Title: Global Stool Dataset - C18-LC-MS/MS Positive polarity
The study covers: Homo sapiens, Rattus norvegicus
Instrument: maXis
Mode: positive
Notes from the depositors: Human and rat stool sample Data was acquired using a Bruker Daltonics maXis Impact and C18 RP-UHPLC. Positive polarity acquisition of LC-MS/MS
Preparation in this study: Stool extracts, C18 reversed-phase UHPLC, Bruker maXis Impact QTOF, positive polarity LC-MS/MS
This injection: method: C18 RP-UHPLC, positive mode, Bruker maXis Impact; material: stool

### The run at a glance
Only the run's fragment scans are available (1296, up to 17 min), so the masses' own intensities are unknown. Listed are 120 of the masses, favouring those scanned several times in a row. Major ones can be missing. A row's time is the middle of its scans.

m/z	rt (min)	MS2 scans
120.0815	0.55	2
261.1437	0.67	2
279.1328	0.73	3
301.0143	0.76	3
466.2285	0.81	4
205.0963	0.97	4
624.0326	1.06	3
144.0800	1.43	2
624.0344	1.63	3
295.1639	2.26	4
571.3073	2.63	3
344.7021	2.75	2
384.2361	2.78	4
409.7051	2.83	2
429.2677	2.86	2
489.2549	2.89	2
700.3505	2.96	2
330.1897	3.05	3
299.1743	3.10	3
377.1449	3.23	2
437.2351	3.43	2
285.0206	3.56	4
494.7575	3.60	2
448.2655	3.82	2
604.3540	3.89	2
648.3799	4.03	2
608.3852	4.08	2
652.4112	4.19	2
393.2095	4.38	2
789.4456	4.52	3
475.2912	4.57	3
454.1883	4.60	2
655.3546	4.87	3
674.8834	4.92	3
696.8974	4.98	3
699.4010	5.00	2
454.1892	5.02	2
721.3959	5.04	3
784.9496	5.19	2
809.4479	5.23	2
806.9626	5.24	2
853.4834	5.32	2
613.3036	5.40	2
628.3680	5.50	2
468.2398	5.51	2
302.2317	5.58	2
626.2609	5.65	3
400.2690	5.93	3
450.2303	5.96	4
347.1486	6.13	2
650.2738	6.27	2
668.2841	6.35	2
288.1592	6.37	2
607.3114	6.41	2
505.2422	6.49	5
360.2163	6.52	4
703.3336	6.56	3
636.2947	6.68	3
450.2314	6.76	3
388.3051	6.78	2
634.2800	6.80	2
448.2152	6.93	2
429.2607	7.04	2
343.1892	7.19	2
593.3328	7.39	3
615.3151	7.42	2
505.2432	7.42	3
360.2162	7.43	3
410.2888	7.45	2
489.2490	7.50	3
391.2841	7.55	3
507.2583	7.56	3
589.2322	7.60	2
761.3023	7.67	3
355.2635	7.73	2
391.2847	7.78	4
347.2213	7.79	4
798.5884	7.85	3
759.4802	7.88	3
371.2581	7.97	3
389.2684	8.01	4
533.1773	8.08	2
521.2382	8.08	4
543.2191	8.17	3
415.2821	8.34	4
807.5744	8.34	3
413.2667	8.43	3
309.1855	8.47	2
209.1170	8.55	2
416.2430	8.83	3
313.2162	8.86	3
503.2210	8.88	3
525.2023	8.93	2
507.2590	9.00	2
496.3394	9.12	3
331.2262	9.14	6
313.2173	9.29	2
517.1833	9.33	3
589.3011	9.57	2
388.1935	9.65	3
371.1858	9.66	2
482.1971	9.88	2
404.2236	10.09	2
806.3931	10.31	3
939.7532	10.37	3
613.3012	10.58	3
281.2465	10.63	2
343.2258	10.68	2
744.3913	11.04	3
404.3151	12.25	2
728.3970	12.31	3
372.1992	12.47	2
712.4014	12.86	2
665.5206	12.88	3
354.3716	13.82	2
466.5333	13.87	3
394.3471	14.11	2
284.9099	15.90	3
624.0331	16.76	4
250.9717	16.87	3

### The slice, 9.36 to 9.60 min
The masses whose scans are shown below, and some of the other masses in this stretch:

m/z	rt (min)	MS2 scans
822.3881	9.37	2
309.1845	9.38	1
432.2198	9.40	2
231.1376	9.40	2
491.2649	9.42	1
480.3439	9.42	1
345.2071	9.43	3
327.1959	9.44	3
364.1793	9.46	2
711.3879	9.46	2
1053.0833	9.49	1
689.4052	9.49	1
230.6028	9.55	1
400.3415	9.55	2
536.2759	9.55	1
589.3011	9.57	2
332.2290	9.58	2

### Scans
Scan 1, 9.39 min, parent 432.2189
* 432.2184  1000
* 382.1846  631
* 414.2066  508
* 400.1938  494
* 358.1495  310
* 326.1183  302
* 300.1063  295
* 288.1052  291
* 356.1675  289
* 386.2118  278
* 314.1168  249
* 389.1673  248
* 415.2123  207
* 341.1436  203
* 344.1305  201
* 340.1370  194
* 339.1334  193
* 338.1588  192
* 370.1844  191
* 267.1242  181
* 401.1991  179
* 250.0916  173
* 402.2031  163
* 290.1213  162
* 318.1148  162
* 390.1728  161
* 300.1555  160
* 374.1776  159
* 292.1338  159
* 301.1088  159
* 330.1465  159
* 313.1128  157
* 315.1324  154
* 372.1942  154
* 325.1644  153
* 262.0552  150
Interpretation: Mass differences fit H2O to 414.2066, CH4O to 400.1938, C3H6 to 390.1728, CH2O2 to 386.2118.

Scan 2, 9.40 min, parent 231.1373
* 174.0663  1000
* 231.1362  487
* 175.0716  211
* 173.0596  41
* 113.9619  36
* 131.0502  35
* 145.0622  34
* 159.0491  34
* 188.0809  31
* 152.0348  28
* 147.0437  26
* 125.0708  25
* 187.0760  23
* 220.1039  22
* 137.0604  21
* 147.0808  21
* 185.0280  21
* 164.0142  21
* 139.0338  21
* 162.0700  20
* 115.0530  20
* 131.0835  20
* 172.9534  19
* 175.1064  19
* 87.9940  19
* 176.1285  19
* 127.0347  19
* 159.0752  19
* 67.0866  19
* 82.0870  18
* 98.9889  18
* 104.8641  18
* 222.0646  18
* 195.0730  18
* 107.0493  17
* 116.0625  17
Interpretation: The ion is C15H19O2+. May be an in-source fragment. Estimated probability 0.98.
Peak formulas, by exact mass:
- 231.1362: precursor
- 174.0663: C11H10O2+•
- 173.0596: C11H9O2+ (C4H10 lost)

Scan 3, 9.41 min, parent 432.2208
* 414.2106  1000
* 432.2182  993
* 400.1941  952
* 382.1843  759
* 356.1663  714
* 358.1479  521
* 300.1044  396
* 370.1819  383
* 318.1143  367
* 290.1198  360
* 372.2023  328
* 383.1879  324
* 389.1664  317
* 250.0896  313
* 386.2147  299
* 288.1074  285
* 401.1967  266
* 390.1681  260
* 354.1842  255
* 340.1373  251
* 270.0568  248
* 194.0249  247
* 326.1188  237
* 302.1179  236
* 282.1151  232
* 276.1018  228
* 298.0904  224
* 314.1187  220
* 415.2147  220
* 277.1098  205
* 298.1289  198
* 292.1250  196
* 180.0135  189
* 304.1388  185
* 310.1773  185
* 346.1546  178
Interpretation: Mass differences fit H2O to 414.2106, CH4O to 400.1941, CH2O2 to 386.2147.

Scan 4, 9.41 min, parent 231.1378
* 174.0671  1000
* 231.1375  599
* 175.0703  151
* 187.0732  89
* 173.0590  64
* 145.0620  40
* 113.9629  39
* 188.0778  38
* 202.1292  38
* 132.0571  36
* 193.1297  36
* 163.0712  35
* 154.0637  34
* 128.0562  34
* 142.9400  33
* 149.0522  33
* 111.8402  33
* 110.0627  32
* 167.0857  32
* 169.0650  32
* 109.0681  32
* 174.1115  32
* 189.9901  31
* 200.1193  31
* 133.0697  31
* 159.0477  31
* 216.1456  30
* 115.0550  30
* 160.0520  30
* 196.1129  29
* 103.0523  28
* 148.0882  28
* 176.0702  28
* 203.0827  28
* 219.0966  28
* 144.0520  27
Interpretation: The ion is C15H19O2+. May be an in-source fragment. Estimated probability 0.98.
Peak formulas, by exact mass:
- 231.1375: precursor
- 174.0671: C11H10O2+•
- 173.0590: C11H9O2+ (C4H10 lost)

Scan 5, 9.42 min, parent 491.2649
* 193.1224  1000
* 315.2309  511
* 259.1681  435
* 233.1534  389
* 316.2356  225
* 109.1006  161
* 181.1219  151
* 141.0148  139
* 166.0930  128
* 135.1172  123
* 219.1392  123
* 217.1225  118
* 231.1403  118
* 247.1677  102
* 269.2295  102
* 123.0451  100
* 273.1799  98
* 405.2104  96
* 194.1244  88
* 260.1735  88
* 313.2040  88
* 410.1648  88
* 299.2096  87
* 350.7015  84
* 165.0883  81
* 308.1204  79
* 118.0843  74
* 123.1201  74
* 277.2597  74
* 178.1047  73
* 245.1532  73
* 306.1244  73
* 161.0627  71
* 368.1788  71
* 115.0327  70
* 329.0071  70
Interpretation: Best ion formula, uncertain: C27H39O8+. Estimated probability 0.55.
Possible structures for C27H38O8 [M+H]+ (probability):
- C=C(C)C1CCC(C)=CC1c1c(O)cc(CCCCC)cc1OC1OC(C(=O)O)C(O)C(O)C1O: 0.39
- none of these: 0.61
Peak formulas, by exact mass:
- 315.2309: C21H31O2+
- 259.1681: C17H23O2+
- 247.1677: C16H23O2+
- 245.1532: C16H21O2+
- 233.1534: C15H21O2+
- 217.1225: C14H17O2+
- 193.1224: C12H17O2+
- 181.1219: C11H17O2+
- 135.1172: C10H15+
- 109.1006: C8H13+

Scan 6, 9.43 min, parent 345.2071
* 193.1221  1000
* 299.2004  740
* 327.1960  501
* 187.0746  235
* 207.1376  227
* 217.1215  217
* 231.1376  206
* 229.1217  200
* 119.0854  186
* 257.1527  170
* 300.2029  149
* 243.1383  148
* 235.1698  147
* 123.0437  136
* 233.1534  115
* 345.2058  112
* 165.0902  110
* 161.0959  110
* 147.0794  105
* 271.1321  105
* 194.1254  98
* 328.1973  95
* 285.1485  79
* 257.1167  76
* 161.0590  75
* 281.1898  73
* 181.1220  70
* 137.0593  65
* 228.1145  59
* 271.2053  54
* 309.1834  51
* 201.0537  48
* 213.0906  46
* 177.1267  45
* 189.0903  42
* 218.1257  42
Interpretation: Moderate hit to 11-Nor-9-carboxy-.DELTA.9-THC, CCCCCc1cc(O)c2c(c1)OC(C)(C)C1CCC(C(=O)O)=CC21; C21H28O4 as [M+H]+. The formula is firmer than the structure. (Organoheterocyclic compounds > Benzopyrans).
Peak formulas, by exact mass:
- 345.2058: precursor
- 327.1960: C21H27O3+ (H2O lost)
- 299.2004: C20H27O2+ (CH2O2 lost)
- 257.1527: C17H21O2+ (C4H8O2 lost)
- 257.1167: C16H17O3+ (C5H12O lost)
- 231.1376: C15H19O2+
- 229.1217: C15H17O2+
- 217.1215: C14H17O2+
- 193.1221: C12H17O2+
- 187.0746: C12H11O2+
- 165.0902: C10H13O2+
- 161.0959: C11H13O+
- 147.0794: C10H11O+
- 123.0437: C7H7O2+
- 119.0854: C9H11+

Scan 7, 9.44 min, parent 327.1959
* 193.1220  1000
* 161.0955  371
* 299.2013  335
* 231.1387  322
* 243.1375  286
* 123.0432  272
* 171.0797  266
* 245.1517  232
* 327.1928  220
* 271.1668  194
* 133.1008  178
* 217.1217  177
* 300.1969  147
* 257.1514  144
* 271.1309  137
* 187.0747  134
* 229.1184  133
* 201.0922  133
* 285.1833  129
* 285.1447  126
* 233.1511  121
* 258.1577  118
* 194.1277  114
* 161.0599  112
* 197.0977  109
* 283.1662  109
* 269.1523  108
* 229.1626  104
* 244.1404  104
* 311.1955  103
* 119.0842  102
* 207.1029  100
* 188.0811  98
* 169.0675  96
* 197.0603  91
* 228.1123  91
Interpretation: Tentatively 11-Nor-9-carboxy-.DELTA.9-THC, CCCCCc1cc(O)c2c(c1)OC(C)(C)C1CCC(C(=O)O)=CC21 (C21H28O4, [M+H-H2O]+). Estimated probability 0.56. Class: Benzopyrans.
Possible structures for C21H28O4 [M+H-H2O]+ (probability):
- 11-Nor-9-carboxy-.DELTA.9-THC, CCCCCc1cc(O)c2c(c1)OC(C)(C)C1CCC(C(=O)O)=CC21: 0.56
- CCCCCc1cc(O)c2c(c1)OC(C)(C)C1CC=C(C(=O)O)CC21: 0.05
- none of these: 0.39
Peak formulas, by exact mass:
- 327.1928: precursor
- 299.2013: C20H27O2+ (CO lost)
- 285.1833: C19H25O2+ (C2H2O lost)
- 271.1668: C18H23O2+ (C3H4O lost)
- 271.1309: C17H19O3+ (C4H8 lost)
- 269.1523: C18H21O2+ (C3H6O lost)
- 257.1514: C17H21O2+ (C4H6O lost)
- 245.1517: C16H21O2+ (C5H6O lost)
- 243.1375: C16H19O2+ (C5H8O lost)
- 217.1217: C14H17O2+
- 193.1220: C12H17O2+
- 187.0747: C12H11O2+
- 171.0797: C12H11O+
- 161.0955: C11H13O+
- 161.0599: C10H9O2+
- 133.1008: C10H13+
- 123.0432: C7H7O2+
- 119.0842: C9H11+

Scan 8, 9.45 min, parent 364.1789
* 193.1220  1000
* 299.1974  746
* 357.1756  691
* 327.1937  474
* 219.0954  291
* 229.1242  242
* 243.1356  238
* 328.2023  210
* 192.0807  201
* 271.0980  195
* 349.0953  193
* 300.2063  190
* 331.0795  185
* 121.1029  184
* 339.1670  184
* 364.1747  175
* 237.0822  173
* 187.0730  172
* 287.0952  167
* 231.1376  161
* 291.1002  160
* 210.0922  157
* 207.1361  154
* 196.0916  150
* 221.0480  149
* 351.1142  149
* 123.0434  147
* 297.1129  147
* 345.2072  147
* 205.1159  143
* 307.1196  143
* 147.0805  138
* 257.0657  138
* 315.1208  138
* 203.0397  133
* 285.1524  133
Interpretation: Mass differences fit HCl to 328.2023.

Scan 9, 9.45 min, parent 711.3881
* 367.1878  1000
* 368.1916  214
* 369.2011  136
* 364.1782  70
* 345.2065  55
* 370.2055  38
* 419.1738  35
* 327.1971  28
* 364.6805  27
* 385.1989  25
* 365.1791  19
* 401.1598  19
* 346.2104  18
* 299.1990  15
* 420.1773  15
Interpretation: The ion is C42H56NaO8+. Estimated probability 0.98. Class: Prenol lipids.
Peak formulas, by exact mass:
- 369.2011: C21H30NaO4+
- 345.2065: C21H29O4+

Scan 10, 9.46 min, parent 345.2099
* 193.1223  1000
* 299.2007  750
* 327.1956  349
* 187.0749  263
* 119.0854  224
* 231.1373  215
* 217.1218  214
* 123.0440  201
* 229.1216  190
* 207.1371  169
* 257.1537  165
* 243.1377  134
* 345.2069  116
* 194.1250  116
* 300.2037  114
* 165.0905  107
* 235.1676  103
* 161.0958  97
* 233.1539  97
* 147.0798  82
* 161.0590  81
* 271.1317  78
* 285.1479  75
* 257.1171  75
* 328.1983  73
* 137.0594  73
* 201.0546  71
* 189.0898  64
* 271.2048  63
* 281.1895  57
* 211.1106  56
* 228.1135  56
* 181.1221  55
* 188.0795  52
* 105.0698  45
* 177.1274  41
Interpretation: By mass alone: 123.0440 C7H7O2+, 119.0854 C9H11+.

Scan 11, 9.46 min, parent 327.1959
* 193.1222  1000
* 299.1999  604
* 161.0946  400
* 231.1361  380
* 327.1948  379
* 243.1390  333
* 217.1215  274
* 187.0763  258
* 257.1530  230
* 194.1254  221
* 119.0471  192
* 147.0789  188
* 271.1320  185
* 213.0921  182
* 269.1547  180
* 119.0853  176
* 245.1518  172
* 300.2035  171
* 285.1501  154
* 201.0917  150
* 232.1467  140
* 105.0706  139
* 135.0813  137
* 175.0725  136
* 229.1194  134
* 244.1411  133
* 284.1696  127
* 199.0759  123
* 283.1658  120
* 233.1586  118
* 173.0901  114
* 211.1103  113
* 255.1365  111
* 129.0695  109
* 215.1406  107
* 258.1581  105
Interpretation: Best ion formula, uncertain: C21H27O3+. Estimated probability 0.84.
Peak formulas, by exact mass:
- 327.1948: precursor
- 299.1999: C20H27O2+ (CO lost)
- 271.1320: C17H19O3+ (C4H8 lost)
- 257.1530: C17H21O2+ (C4H6O lost)
- 255.1365: C17H19O2+ (C4H8O lost)
- 245.1518: C16H21O2+ (C5H6O lost)
- 231.1361: C15H19O2+ (C6H8O lost)
- 217.1215: C14H17O2+
- 211.1103: C15H15O+
- 199.0759: C13H11O2+
- 193.1222: C12H17O2+
- 161.0946: C11H13O+
- 129.0695: C10H9+
- 119.0853: C9H11+

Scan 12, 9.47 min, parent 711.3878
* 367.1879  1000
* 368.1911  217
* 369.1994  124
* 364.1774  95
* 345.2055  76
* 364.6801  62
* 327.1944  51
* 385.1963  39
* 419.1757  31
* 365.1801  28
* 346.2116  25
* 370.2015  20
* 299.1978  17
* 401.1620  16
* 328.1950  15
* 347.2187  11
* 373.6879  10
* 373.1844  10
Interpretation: The ion is C42H56NaO8+. Estimated probability 0.98. Class: Prenol lipids.
Peak formulas, by exact mass:
- 345.2055: C21H29O4+
- 327.1944: C21H27O3+

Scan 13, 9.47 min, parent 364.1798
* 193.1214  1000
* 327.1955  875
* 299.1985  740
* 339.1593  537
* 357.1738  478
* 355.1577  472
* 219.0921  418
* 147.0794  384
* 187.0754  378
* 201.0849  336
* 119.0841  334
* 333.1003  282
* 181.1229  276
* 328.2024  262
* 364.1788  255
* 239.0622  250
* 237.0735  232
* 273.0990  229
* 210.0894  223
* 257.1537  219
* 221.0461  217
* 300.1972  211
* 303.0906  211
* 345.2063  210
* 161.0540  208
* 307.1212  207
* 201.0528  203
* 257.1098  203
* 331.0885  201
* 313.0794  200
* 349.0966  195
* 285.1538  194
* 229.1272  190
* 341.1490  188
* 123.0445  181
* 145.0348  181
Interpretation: Mass differences fit HCl to 328.2024. By mass alone: 123.0445 C7H7O2+.

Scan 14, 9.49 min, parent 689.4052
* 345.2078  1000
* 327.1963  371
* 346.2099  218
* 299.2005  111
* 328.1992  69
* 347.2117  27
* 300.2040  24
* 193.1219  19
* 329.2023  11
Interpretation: The ion is C42H57O8+. Another ion of the same compound would help confirm this.

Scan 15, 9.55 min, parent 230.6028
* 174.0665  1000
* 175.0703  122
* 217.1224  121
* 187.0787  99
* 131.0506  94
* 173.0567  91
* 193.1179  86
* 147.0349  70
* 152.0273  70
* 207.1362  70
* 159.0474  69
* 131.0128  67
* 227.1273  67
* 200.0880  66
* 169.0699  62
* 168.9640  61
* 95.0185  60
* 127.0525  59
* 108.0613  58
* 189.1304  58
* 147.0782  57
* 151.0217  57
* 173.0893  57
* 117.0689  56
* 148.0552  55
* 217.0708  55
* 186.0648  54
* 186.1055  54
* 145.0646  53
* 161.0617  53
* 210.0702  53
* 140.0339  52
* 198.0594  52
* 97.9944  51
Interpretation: No annotation.

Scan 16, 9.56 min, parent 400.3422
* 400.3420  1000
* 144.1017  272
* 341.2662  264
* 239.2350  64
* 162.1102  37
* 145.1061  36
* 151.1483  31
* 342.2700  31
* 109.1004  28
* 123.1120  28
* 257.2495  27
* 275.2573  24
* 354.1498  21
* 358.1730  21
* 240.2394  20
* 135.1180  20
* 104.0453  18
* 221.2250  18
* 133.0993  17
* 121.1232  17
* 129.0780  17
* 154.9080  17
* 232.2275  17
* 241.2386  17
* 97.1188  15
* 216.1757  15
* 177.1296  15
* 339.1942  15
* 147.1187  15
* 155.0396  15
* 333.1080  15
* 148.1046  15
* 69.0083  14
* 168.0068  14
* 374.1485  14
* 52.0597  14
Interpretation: The ion is C23H46NO4+. Estimated probability 1.00. Class: Fatty Acyls.
Peak formulas, by exact mass:
- 400.3420: precursor
- 341.2662: C20H37O4+ (C3H9N lost)
- 275.2573: C16H35O3+
- 239.2350: C16H31O+
- 232.2275: C13H30NO2+
- 221.2250: C16H29+
- 151.1483: C11H19+
- 144.1017: C7H14NO2+
- 109.1004: C8H13+

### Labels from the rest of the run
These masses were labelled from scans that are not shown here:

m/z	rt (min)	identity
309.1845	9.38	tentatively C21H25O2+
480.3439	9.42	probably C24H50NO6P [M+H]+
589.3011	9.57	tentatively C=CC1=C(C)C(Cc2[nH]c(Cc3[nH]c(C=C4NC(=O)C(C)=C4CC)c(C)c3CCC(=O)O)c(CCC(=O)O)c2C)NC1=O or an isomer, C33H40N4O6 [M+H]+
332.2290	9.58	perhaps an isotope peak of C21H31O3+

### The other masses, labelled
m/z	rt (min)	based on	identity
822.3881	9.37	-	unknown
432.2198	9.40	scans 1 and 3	unknown
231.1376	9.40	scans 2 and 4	probably C15H19O2+
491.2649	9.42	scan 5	tentatively C27H39O8+
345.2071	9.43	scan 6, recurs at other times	tentatively 11-Nor-9-carboxy-.DELTA.9-THC or an isomer, C21H28O4 [M+H]+ (perhaps background, or a peak's tail)
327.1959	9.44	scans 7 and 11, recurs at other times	tentatively 11-Nor-9-carboxy-.DELTA.9-THC, C21H28O4 [M+H-H2O]+ (perhaps background, or a peak's tail)
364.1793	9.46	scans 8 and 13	unknown
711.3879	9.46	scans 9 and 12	C42H56NaO8+
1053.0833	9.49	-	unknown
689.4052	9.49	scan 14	probably C42H57O8+
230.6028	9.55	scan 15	unknown
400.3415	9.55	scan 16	C23H46NO4+
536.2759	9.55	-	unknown